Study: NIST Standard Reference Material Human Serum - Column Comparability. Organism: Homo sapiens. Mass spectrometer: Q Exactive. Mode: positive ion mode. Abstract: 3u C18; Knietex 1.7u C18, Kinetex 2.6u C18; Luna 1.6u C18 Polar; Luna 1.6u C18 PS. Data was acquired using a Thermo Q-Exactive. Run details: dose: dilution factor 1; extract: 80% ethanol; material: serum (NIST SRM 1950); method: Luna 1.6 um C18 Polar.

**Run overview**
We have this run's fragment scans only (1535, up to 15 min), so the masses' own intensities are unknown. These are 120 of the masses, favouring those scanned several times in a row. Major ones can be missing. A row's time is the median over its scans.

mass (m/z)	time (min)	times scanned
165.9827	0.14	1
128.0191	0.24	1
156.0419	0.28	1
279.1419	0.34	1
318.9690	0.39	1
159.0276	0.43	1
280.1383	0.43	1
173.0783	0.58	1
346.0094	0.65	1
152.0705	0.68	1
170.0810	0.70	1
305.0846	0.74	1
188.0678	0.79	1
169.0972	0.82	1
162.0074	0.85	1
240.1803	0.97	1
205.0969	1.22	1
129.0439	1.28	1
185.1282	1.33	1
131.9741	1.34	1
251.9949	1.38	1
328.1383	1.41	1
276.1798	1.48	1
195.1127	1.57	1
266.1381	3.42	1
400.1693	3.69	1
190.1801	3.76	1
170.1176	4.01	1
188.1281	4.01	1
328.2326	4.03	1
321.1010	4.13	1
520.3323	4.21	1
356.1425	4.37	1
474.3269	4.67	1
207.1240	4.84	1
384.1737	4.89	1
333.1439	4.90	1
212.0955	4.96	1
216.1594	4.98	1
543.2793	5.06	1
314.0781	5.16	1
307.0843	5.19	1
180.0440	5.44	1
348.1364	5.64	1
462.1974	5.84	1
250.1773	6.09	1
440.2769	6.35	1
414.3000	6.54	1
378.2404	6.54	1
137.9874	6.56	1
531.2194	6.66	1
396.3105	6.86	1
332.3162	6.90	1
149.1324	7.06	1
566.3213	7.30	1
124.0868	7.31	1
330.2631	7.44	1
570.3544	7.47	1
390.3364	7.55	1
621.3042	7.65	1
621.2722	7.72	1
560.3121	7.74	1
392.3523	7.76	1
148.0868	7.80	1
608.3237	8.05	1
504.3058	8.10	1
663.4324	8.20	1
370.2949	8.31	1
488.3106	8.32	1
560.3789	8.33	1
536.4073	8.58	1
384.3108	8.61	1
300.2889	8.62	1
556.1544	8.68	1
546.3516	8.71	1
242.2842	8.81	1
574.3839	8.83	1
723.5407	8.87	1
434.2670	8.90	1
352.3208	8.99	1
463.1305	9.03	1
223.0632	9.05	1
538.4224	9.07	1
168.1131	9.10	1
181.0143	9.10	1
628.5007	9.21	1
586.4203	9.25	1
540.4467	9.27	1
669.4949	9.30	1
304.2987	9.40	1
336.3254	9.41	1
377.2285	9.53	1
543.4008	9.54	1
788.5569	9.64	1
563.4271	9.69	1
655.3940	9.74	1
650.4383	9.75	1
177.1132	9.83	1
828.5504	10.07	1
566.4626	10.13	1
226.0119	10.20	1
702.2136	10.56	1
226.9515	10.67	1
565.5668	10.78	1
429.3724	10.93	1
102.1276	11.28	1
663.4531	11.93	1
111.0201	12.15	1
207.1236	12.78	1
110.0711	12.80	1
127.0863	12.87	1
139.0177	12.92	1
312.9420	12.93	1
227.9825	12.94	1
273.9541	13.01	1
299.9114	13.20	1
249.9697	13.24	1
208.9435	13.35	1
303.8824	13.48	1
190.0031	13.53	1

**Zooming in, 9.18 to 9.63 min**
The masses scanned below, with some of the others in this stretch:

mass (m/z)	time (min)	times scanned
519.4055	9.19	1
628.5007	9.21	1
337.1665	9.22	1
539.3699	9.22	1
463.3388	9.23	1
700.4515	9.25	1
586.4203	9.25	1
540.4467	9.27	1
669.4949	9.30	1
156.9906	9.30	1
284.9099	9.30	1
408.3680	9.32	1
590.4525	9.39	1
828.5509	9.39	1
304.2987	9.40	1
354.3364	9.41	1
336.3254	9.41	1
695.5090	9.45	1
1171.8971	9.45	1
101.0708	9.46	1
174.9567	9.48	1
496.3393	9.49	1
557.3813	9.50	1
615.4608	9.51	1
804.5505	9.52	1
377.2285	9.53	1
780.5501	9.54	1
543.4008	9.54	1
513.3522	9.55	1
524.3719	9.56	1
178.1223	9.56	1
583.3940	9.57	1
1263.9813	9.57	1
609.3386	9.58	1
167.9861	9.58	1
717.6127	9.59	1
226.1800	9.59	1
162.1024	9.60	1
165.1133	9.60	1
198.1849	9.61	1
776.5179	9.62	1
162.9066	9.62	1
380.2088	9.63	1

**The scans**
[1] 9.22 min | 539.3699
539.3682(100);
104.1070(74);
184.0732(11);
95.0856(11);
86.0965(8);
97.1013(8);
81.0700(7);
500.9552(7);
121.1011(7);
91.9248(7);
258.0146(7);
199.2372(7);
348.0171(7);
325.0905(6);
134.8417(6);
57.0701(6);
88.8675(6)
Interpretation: Low-mass fragments fit 121.1011 C9H13+, 104.1070 C5H14NO+, 97.1013 C7H13+, 95.0856 C7H11+, 86.0965 C5H12N+, 81.0700 C6H9+, 57.0701 C4H9+. Often a marker: 104.1070 (choline); isomers are possible.

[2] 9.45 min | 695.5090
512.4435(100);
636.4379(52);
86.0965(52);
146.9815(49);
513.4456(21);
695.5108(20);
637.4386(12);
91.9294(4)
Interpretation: C37H73N2NaO6P+; most likely C37H73N2O6P as [M+Na]+. No structure assigned. Class: Sphingolipids.
Assigned peaks: 695.5108 = C37H73N2NaO6P+ (precursor); 636.4379 = C34H64NNaO6P+ (C3H9N lost); 512.4435 = C32H59NNaO2+; 146.9815 = C2H5NaO4P+; 86.0965 = C5H12N+

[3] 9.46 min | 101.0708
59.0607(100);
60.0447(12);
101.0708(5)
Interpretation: C4H9N2O+; most likely C4H8N2O as [M+H]+. No structure assigned.
Assigned peaks: 101.0708 = C4H9N2O+ (precursor); 60.0447 = C2H6NO+ (C2H3N lost); 59.0607 = C2H7N2+ (C2H2O lost)

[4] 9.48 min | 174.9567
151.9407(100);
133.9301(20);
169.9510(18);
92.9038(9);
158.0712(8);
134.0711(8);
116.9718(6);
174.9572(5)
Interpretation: Likely inorganic or metal-containing ion.

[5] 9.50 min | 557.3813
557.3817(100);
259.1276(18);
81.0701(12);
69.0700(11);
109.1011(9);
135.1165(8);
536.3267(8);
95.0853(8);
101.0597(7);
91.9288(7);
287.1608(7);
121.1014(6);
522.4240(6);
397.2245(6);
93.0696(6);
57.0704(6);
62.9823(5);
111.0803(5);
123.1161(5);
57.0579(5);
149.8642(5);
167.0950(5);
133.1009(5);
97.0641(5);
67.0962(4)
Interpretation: Low-mass fragments fit 135.1165 C10H15+, 133.1009 C10H13+, 121.1014 C9H13+, 111.0803 C7H11O+, 109.1011 C8H13+, 101.0597 C5H9O2+, 95.0853 C7H11+, 93.0696 C7H9+, 81.0701 C6H9+, 69.0700 C5H9+, 57.0704 C4H9+.

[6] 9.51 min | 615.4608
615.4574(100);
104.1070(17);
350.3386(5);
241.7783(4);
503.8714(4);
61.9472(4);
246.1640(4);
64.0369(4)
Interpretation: Best ion formula, uncertain: C36H64NaO6+. Another ion of the same compound would help confirm this.

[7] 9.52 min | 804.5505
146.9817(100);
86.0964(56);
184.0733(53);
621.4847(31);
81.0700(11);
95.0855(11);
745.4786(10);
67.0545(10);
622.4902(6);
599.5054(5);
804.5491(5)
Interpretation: C44H80NNaO8P+; most likely C44H80NO8P as [M+Na]+. No structure assigned. Class: Glycerophospholipids.
Assigned peaks: 804.5491 = C44H80NNaO8P+ (precursor); 745.4786 = C41H71NaO8P+ (C3H9N lost); 146.9817 = C2H5NaO4P+; 95.0855 = C7H11+; 86.0964 = C5H12N+; 81.0700 = C6H9+; 67.0545 = C5H7+

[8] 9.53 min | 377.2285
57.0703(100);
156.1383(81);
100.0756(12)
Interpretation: Low-mass fragments fit 156.1383 C9H18NO+, 100.0756 C5H10NO+, 57.0703 C4H9+. Candidate ion formulas, none certain: C17H33N2O7+ 0.25.

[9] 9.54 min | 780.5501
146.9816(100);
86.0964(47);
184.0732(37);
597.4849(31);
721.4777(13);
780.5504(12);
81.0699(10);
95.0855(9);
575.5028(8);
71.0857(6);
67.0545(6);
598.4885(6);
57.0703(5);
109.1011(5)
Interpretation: C42H80NNaO8P+; most likely C42H80NO8P as [M+Na]+. No structure assigned. Class: Glycerophospholipids.
Assigned peaks: 780.5504 = C42H80NNaO8P+ (precursor); 721.4777 = C39H71NaO8P+ (C3H9N lost); 575.5028 = C37H67O4+; 146.9816 = C2H5NaO4P+; 109.1011 = C8H13+; 95.0855 = C7H11+; 86.0964 = C5H12N+; 81.0699 = C6H9+; 71.0857 = C5H11+; 67.0545 = C5H7+; 57.0703 = C4H9+

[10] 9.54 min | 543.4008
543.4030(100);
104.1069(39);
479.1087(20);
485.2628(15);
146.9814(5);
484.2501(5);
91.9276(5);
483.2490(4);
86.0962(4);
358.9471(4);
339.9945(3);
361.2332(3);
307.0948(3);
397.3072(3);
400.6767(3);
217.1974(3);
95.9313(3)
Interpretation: Low-mass fragments fit 104.1069 C5H14NO+, 86.0962 C5H12N+. Often a marker: 104.1069 (choline); isomers are possible.

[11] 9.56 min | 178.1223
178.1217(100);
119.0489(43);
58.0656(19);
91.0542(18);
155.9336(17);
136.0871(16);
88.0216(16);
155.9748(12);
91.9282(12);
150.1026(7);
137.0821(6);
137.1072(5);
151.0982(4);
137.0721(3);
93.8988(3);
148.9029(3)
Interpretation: C11H16NO+; most likely C11H15NO as [M+H]+. No structure assigned.

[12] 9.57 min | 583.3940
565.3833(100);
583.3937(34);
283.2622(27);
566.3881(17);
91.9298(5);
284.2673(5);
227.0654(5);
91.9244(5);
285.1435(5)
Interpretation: Losses from the precursor: H2O to 565.3833. Candidate ion formulas, none certain: C31H55N2O8+ 0.82. Top candidate: [M+H]+ of C31H54N2O8. If C31H55N2O8+: assigned product ions: 565.3833 C31H53N2O7+, 285.1435 C13H21N2O5+, 283.2622 C18H35O2+, 227.0654 C9H11N2O5+.

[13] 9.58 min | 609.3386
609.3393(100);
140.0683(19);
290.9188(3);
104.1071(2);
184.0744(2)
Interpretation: Best ion formula, uncertain: C34H50NaO8+. Another ion of the same compound would help confirm this.

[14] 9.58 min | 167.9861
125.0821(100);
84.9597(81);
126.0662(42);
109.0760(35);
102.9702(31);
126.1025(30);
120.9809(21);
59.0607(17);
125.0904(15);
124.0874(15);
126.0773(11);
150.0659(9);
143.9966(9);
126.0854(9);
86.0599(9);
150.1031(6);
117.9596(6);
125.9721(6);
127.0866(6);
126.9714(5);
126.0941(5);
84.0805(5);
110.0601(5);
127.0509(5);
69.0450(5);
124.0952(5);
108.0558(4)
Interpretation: Likely inorganic or metal-containing ion. A better scan would help confirm this.

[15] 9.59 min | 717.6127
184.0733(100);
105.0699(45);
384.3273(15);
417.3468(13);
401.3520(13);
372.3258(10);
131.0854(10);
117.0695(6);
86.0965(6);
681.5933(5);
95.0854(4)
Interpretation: Low-mass fragments fit 131.0854 C10H11+, 117.0695 C9H9+, 105.0699 C8H9+, 86.0965 C5H12N+.

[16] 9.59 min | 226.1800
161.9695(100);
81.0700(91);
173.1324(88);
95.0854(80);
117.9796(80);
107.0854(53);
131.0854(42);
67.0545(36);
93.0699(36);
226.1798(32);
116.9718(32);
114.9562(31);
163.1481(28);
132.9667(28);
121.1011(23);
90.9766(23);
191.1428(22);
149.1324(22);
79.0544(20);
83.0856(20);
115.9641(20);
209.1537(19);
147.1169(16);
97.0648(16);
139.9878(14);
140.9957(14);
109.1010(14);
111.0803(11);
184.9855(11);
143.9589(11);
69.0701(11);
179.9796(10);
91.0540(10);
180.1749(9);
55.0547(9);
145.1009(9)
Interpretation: The ion is C13H24NO2+.
Assigned peaks: 226.1798 = C13H24NO2+ (precursor); 209.1537 = C13H21O2+ (NH3 lost); 191.1428 = C13H19O+ (H2O + NH3 lost); 180.1749 = C12H22N+ (CH2O2 lost); 173.1324 = C13H17+ (2 H2O + NH3 lost); 163.1481 = C12H19+ (CH5NO2 lost); 149.1324 = C11H17+ (C2H7NO2 lost); 147.1169 = C11H15+; 145.1009 = C11H13+; 131.0854 = C10H11+; 121.1011 = C9H13+; 111.0803 = C7H11O+; 109.1010 = C8H13+; 107.0854 = C8H11+; 97.0648 = C6H9O+; 95.0854 = C7H11+; 93.0699 = C7H9+; 91.0540 = C7H7+; 83.0856 = C6H11+; 81.0700 = C6H9+; 79.0544 = C6H7+; 69.0701 = C5H9+; 67.0545 = C5H7+; 55.0547 = C4H7+

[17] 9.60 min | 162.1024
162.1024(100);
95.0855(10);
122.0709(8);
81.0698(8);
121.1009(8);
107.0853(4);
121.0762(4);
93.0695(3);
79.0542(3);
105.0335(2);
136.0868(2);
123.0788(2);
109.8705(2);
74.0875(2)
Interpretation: Best ion formula, uncertain: C9H12N3+.
Assigned peaks: 162.1024 = C9H12N3+ (precursor); 136.0868 = C7H10N3+ (C2H2 lost); 123.0788 = C6H9N3+•; 122.0709 = C6H8N3+ (C3H4 lost); 121.0762 = C7H9N2+ (C2H3N lost); 107.0853 = C8H11+ (CHN3 lost); 95.0855 = C7H11+ (C2HN3 lost); 93.0695 = C7H9+ (C2H3N3 lost); 81.0698 = C6H9+ (C3H3N3 lost); 79.0542 = C6H7+ (C3H5N3 lost)

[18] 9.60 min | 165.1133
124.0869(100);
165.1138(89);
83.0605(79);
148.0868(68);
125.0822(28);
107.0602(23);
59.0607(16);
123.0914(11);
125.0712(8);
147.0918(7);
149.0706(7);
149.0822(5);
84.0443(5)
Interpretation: The ion is C8H13N4+.
Assigned peaks: 165.1138 = C8H13N4+ (precursor); 149.0822 = C7H9N4+ (CH4 lost); 148.0868 = C8H10N3+ (NH3 lost); 125.0822 = C5H9N4+ (C3H4 lost); 124.0869 = C6H10N3+ (C2H3N lost); 123.0914 = C7H11N2+ (CH2N2 lost); 107.0602 = C6H7N2+ (C2H6N2 lost); 83.0605 = C4H7N2+ (C4H6N2 lost); 59.0607 = C2H7N2+

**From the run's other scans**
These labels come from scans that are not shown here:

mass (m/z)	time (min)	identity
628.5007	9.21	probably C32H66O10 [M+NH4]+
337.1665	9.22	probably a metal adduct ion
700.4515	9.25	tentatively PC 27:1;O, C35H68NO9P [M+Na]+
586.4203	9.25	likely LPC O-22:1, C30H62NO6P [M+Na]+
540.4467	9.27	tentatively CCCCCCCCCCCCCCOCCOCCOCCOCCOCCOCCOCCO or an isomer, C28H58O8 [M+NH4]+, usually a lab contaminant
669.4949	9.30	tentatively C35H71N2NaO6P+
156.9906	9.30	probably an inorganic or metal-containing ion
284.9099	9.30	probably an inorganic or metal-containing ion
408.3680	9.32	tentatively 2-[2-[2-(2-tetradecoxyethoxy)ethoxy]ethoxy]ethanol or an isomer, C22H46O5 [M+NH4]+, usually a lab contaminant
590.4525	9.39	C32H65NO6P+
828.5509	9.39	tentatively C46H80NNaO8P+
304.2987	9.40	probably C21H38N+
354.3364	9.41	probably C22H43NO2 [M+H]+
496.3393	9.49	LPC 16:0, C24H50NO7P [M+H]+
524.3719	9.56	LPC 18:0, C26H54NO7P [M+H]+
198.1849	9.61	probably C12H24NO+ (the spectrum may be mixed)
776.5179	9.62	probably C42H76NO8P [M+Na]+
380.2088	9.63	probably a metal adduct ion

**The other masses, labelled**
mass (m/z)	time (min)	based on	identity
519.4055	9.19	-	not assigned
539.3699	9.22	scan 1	not assigned
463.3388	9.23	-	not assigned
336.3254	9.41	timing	probably [M+H-H2O]+ of the molecule that gives 354.3364 (C22H43NO2)
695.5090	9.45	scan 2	probably C37H73N2O6P [M+Na]+
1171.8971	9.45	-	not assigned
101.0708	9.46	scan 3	probably C4H8N2O [M+H]+
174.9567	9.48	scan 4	probably an inorganic or metal-containing ion
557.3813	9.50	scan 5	not assigned
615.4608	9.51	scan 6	tentatively C36H64NaO6+
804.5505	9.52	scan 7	probably C44H80NO8P [M+Na]+
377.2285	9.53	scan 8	not assigned
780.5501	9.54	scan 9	probably C42H80NO8P [M+Na]+
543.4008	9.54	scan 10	not assigned
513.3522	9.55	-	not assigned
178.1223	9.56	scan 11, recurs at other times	probably C11H15NO [M+H]+ (perhaps background, or a peak's tail)
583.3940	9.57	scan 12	not assigned
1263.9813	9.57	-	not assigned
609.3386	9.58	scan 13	tentatively C34H50NaO8+
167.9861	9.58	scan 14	probably an inorganic or metal-containing ion
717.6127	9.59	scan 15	not assigned
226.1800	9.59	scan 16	C13H24NO2+
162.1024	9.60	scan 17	tentatively C9H12N3+
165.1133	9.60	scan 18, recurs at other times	C8H13N4+ (perhaps background, or a peak's tail)
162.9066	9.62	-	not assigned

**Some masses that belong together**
- At 9.41 min, 2 masses probably come from one molecule, C22H43NO2: 354.3364 [M+H]+ and 336.3254 [M+H-H2O]+.